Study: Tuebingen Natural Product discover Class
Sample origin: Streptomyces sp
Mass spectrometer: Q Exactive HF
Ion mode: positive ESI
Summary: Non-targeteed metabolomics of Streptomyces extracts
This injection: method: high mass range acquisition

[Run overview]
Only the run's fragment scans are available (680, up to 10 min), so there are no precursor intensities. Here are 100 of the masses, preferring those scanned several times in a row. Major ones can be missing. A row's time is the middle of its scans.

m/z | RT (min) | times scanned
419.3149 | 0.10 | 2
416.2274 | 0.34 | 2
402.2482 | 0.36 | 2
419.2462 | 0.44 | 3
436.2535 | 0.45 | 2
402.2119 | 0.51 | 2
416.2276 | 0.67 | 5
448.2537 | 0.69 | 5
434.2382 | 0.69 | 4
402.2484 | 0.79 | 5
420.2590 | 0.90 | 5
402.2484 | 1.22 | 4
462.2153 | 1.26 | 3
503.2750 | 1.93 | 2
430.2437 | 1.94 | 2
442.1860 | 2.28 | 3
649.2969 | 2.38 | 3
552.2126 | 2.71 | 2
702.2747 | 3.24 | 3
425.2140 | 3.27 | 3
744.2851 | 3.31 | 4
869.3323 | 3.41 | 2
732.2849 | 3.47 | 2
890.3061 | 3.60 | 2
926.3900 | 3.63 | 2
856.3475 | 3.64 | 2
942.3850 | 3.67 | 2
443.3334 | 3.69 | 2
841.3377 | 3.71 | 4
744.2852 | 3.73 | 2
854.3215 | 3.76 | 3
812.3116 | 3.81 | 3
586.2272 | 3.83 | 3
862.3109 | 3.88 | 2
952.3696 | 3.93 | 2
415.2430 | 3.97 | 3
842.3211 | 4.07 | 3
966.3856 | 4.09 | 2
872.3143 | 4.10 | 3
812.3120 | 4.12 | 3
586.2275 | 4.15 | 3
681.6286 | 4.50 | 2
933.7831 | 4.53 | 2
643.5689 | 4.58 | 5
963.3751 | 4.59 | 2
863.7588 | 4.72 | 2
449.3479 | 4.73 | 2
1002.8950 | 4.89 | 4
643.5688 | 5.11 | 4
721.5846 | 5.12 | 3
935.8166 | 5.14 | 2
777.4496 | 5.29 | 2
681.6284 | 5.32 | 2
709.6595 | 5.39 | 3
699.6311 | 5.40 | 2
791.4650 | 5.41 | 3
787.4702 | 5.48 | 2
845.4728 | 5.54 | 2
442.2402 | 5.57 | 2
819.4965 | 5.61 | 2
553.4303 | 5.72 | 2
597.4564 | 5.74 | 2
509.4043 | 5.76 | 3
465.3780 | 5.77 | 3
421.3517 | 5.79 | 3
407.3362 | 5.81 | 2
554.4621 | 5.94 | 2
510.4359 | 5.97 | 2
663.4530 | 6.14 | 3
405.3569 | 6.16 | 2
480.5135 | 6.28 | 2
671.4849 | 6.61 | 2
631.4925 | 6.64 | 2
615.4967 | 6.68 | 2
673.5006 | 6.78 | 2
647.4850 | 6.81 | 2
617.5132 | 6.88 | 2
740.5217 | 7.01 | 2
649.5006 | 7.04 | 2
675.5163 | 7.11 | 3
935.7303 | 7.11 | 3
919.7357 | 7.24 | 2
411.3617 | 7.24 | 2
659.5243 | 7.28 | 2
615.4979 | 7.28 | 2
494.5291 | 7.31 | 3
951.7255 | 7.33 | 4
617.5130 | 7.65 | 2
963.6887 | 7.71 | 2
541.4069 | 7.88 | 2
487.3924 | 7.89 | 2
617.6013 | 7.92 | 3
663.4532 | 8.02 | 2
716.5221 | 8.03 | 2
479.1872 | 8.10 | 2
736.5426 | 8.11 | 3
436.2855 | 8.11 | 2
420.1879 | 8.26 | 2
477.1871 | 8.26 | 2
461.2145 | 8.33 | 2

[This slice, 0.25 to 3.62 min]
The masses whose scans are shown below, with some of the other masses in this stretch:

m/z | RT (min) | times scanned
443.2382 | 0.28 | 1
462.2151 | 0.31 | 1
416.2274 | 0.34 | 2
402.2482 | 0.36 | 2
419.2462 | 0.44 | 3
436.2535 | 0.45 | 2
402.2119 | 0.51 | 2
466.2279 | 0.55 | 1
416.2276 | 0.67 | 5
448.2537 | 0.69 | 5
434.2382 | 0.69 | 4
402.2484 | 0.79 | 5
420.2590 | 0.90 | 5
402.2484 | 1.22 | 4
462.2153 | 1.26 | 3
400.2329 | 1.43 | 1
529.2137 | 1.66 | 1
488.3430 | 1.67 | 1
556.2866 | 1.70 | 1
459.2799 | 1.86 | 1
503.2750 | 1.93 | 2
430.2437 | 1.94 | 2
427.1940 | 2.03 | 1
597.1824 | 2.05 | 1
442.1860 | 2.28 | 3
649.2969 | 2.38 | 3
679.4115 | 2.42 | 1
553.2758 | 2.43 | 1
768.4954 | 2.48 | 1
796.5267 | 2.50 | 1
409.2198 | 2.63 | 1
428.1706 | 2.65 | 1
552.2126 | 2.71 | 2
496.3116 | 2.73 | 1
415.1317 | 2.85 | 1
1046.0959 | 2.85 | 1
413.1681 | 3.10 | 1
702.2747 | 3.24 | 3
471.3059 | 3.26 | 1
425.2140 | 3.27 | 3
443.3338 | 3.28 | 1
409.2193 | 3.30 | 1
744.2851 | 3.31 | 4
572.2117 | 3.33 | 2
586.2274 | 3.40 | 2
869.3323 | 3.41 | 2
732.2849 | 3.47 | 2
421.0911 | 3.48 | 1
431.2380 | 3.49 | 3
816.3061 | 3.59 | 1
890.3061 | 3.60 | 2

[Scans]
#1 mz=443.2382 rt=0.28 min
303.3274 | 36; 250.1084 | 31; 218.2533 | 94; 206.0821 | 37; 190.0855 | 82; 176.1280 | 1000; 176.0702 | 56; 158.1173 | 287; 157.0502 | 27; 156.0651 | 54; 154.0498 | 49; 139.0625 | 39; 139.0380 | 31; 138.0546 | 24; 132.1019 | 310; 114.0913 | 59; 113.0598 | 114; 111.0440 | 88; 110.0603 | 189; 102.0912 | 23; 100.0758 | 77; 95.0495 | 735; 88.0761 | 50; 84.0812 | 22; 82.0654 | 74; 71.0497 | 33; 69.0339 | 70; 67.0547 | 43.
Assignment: Best ion formula, uncertain: C21H35N2O8+. This ion alone may not settle the call. Confidence 0.54.
Peaks:
67.0547 = C5H7+
69.0339 = C4H5O+
82.0654 = C5H8N+
88.0761 = C4H10NO+
95.0495 = C6H7O+
100.0758 = C5H10NO+
110.0603 = C6H8NO+
111.0440 = C6H7O2+
113.0598 = C6H9O2+
114.0913 = C6H12NO+
132.1019 = C6H14NO2+
154.0498 = C7H8NO3+
156.0651 = C7H10NO3+
158.1173 = C8H16NO2+
176.0702 = C10H10NO2+
176.1280 = C8H18NO3+
190.0855 = C11H12NO2+

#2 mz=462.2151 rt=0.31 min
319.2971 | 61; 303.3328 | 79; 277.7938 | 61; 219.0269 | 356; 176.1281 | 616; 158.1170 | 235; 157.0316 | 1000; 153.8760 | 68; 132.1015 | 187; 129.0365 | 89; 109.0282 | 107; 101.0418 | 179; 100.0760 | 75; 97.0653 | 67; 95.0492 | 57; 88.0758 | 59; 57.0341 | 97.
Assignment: Small ions: 109.0282 C6H5O2+, 100.0760 C5H10NO+, 97.0653 C6H9O+, 95.0492 C6H7O+, 88.0758 C4H10NO+. Candidate ion formulas, none certain: C21H36NO8S+ 0.31.

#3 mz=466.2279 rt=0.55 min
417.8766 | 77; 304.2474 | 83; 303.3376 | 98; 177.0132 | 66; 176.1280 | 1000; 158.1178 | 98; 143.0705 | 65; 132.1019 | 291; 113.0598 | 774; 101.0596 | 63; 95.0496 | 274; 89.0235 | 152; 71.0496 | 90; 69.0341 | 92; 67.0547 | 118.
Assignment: Formula only (level 4): ion C20H36NO11+; adduct uncertain.
Peaks:
67.0547 = C5H7+
69.0341 = C4H5O+
71.0496 = C4H7O+
89.0235 = C3H5O3+
95.0496 = C6H7O+
101.0596 = C5H9O2+
113.0598 = C6H9O2+
143.0705 = C7H11O3+
158.1178 = C8H16NO2+
176.1280 = C8H18NO3+

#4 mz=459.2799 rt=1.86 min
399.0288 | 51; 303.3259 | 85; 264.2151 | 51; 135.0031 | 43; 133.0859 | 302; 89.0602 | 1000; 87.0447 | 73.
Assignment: Likely decaethylene glycol, OCCOCCOCCOCCOCCOCCOCCOCCOCCOCCO (C20H42O11, [M+H]+). Confidence 0.89. Class: Organooxygen compounds.
Peaks:
87.0447 = C4H7O2+
89.0602 = C4H9O2+
133.0859 = C6H13O3+
Chance of each structure for C20H42O11 [M+H]+:
89% decaethylene glycol, OCCOCCOCCOCCOCCOCCOCCOCCOCCOCCO
11% something else

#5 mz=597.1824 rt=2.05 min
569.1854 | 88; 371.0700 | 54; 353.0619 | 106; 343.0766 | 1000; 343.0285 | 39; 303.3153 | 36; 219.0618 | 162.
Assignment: Candidate ion formulas, none certain: C28H29N4O11+ 0.10.

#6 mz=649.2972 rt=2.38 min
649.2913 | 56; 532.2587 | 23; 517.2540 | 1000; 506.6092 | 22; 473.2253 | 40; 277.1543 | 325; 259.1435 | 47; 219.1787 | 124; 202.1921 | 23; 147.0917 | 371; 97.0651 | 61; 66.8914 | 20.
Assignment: Small ions: 147.0917 C9H11N2+, 97.0651 C6H9O+.

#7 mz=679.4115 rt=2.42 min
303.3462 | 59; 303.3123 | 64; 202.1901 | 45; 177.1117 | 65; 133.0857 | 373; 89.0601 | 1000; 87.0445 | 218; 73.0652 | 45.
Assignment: Likely HO-PEG15-OH, OCCOCCOCCOCCOCCOCCOCCOCCOCCOCCOCCOCCOCCOCCOCCO (C30H62O16, [M+H]+). Confidence 0.85.
Peaks:
73.0652 = C4H9O+
87.0445 = C4H7O2+
89.0601 = C4H9O2+
133.0857 = C6H13O3+
177.1117 = C8H17O4+
Chance of each structure for C30H62O16 [M+H]+:
85% HO-PEG15-OH, OCCOCCOCCOCCOCCOCCOCCOCCOCCOCCOCCOCCOCCOCCOCCO
15% something else

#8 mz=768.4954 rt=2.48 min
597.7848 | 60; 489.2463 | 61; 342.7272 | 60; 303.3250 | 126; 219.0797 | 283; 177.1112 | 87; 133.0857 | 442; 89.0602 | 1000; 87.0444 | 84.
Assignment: C34H74NO17+; most likely C34H70O17 as [M+NH4]+. No structure assigned. Confidence 0.80.
Peaks:
87.0444 = C4H7O2+
89.0602 = C4H9O2+
133.0857 = C6H13O3+
Chance of each structure for C34H70O17 [M+NH4]+:
14% CCOCCOCCOCCOCCOCCOCCOCCOCCOCCOCCOCCOCCOCCOCCOCCOCCO (in silico)
86% something else

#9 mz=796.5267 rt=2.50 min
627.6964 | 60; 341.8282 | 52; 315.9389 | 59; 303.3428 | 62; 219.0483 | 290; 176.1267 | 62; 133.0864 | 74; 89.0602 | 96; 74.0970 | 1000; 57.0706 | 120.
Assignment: Small ions: 133.0864 C6H13O3+, 89.0602 C4H9O2+, 74.0970 C4H12N+.

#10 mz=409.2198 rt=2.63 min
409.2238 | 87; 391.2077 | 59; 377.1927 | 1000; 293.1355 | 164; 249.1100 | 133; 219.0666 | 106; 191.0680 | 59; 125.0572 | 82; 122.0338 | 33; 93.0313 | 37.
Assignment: C20H34NaO7+; most likely C20H34O7 as [M+Na]+. No structure assigned.

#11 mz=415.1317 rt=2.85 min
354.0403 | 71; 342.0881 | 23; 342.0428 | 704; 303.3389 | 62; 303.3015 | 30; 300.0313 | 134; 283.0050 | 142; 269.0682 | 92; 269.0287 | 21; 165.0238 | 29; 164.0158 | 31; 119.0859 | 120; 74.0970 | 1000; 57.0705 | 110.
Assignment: Small ions: 119.0859 C9H11+, 74.0970 C4H12N+.

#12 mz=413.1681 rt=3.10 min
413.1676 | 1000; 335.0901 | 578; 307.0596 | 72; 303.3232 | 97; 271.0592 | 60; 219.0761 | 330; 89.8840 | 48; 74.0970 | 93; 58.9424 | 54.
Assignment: C20H26N2NaO6+; most likely C20H26N2O6 as [M+Na]+. No structure assigned. This ion alone may not settle the call. Confidence 0.72.
Peaks:
74.0970 = C4H12N+
219.0761 = C11H11N2O3+ (loss of C9H15NaO3)
413.1676 = C20H26N2NaO6+ precursor

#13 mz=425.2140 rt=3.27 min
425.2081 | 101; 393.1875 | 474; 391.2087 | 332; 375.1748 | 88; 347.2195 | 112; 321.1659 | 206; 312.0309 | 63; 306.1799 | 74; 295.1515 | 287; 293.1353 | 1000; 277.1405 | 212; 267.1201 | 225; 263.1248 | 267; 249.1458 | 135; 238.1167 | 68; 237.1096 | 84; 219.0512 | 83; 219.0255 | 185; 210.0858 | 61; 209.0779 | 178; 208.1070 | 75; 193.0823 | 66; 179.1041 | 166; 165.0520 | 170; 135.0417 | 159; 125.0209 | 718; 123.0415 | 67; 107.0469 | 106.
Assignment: No confident match or formula.

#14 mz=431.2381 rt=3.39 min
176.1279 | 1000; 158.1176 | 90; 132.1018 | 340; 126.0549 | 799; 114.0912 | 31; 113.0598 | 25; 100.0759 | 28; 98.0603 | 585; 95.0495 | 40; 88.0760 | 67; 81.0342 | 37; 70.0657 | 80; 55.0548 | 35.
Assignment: Candidate ion formulas, none certain: C20H35N2O8+ 0.59. Assuming C20H35N2O8+: assigned product ions: 176.1279 C8H18NO3+, 158.1176 C8H16NO2+, 132.1018 C6H14NO2+, 126.0549 C6H8NO2+, 98.0603 C5H8NO+, 95.0495 C6H7O+, 88.0760 C4H10NO+, 70.0657 C4H8N+.

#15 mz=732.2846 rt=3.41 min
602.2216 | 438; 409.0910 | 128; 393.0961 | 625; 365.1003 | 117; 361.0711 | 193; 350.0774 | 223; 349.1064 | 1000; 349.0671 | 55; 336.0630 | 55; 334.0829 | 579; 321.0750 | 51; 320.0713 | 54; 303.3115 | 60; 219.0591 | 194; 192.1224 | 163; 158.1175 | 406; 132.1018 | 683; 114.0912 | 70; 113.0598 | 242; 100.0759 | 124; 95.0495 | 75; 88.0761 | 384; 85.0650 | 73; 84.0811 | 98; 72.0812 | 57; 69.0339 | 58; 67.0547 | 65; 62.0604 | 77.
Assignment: C36H46NO15+; most likely C36H45NO15 as [M+H]+. No structure assigned.

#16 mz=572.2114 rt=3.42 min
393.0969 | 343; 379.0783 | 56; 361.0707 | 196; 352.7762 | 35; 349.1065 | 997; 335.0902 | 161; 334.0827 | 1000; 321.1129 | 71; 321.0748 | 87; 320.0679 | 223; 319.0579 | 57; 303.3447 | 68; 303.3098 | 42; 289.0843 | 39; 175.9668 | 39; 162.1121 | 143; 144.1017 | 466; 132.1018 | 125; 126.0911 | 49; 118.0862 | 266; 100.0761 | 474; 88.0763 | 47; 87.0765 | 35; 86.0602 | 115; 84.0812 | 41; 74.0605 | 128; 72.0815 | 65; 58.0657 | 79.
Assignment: C29H34NO11+; most likely C29H33NO11 as [M+H]+. No structure assigned. Confidence 1.00.
Peaks:
58.0657 = C3H8N+
72.0815 = C4H10N+
74.0605 = C3H8NO+
84.0812 = C5H10N+
86.0602 = C4H8NO+
88.0763 = C4H10NO+
100.0761 = C5H10NO+
118.0862 = C5H12NO2+
126.0911 = C7H12NO+
132.1018 = C6H14NO2+
144.1017 = C7H14NO2+
162.1121 = C7H16NO3+
320.0679 = C19H12O5+•
321.1129 = C20H17O4+
349.1065 = C21H17O5+
393.0969 = C22H17O7+ (loss of C7H17NO4)

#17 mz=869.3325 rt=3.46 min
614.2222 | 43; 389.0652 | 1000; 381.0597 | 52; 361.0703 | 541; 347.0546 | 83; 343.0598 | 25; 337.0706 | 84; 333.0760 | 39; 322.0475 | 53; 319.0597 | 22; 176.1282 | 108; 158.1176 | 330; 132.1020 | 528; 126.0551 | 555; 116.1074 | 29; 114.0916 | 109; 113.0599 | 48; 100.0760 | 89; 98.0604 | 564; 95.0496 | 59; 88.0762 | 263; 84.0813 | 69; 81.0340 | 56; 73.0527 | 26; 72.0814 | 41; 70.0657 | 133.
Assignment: Small ions: 158.1176 C8H16NO2+, 132.1020 C6H14NO2+, 126.0551 C6H8NO2+, 114.0916 C6H12NO+, 100.0760 C5H10NO+, 98.0604 C5H8NO+, 95.0496 C6H7O+, 88.0762 C4H10NO+, 84.0813 C5H10N+, 81.0340 C5H5O+.

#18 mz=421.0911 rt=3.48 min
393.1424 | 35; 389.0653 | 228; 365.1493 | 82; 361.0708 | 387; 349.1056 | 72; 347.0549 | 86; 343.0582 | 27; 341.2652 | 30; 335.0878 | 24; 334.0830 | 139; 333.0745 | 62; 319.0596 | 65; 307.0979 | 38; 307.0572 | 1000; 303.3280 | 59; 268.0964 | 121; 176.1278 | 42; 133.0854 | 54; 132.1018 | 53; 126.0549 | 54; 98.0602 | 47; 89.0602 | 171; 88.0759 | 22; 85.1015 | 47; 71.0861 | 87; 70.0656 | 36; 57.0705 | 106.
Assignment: C23H17O8+; most likely C23H16O8 as [M+H]+. No structure assigned.

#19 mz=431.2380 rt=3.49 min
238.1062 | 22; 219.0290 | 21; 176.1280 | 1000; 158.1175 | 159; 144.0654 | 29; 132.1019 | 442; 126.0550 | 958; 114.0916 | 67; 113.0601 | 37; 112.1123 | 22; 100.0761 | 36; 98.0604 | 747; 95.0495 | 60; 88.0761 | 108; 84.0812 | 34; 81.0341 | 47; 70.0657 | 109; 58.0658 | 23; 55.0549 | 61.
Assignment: Candidate ion formulas, none certain: C20H35N2O8+ 0.51. Assuming C20H35N2O8+: assigned product ions: 176.1280 C8H18NO3+, 158.1175 C8H16NO2+, 132.1019 C6H14NO2+, 126.0550 C6H8NO2+, 114.0916 C6H12NO+, 98.0604 C5H8NO+, 95.0495 C6H7O+, 88.0761 C4H10NO+, 81.0341 C5H5O+, 70.0657 C4H8N+, 55.0549 C4H7+.

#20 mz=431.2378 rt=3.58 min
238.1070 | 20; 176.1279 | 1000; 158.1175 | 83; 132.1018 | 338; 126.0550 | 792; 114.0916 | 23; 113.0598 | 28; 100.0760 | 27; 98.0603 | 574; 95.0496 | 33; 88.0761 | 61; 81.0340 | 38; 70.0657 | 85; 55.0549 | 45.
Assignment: Small ions: 158.1175 C8H16NO2+, 132.1018 C6H14NO2+, 126.0550 C6H8NO2+, 98.0603 C5H8NO+, 88.0761 C4H10NO+. Candidate ion formulas, none certain: C20H35N2O8+ 0.18.

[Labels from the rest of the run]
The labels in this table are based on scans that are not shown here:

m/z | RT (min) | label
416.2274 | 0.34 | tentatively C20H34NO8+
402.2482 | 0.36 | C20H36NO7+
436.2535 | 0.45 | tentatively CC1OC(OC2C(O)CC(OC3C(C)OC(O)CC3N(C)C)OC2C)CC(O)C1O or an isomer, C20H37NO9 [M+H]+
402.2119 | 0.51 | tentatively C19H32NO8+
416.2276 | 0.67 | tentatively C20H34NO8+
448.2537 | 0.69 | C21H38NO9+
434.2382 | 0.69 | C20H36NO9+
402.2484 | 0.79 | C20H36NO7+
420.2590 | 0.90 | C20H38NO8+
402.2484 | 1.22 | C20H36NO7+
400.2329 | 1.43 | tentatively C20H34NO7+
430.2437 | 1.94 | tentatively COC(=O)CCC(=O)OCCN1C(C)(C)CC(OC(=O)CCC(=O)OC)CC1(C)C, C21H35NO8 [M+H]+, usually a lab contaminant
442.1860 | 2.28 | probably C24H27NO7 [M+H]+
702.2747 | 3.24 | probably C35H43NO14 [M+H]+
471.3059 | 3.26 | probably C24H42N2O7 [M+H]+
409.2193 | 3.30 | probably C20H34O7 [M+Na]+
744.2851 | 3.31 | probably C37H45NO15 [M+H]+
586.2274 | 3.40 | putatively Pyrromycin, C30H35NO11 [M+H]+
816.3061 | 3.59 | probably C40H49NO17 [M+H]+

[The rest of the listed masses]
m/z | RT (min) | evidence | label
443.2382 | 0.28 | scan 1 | tentatively C21H35N2O8+
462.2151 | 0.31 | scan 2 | unknown
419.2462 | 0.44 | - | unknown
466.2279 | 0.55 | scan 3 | C20H36NO11+
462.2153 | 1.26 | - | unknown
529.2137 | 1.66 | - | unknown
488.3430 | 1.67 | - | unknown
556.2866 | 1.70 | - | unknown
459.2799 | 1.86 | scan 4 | likely decaethylene glycol, C20H42O11 [M+H]+, usually a lab contaminant
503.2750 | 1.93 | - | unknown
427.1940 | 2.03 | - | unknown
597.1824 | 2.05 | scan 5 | unknown
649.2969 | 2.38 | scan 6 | unknown
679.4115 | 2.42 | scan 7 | likely HO-PEG15-OH, C30H62O16 [M+H]+, usually a lab contaminant
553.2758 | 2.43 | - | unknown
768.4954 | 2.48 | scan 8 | probably C34H70O17 [M+NH4]+
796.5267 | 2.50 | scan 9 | unknown
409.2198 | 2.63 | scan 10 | probably C20H34O7 [M+Na]+
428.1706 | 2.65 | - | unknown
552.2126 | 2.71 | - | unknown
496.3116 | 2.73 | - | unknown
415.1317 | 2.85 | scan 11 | unknown
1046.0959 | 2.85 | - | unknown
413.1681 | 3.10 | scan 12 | probably C20H26N2O6 [M+Na]+
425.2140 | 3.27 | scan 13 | unknown
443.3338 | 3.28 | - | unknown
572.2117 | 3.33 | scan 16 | probably C29H33NO11 [M+H]+
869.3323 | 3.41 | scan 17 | unknown
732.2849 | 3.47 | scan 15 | probably C36H45NO15 [M+H]+
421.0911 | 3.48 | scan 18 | probably C23H16O8 [M+H]+
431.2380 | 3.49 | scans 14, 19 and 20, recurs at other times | unknown (perhaps background, or a peak's tail)
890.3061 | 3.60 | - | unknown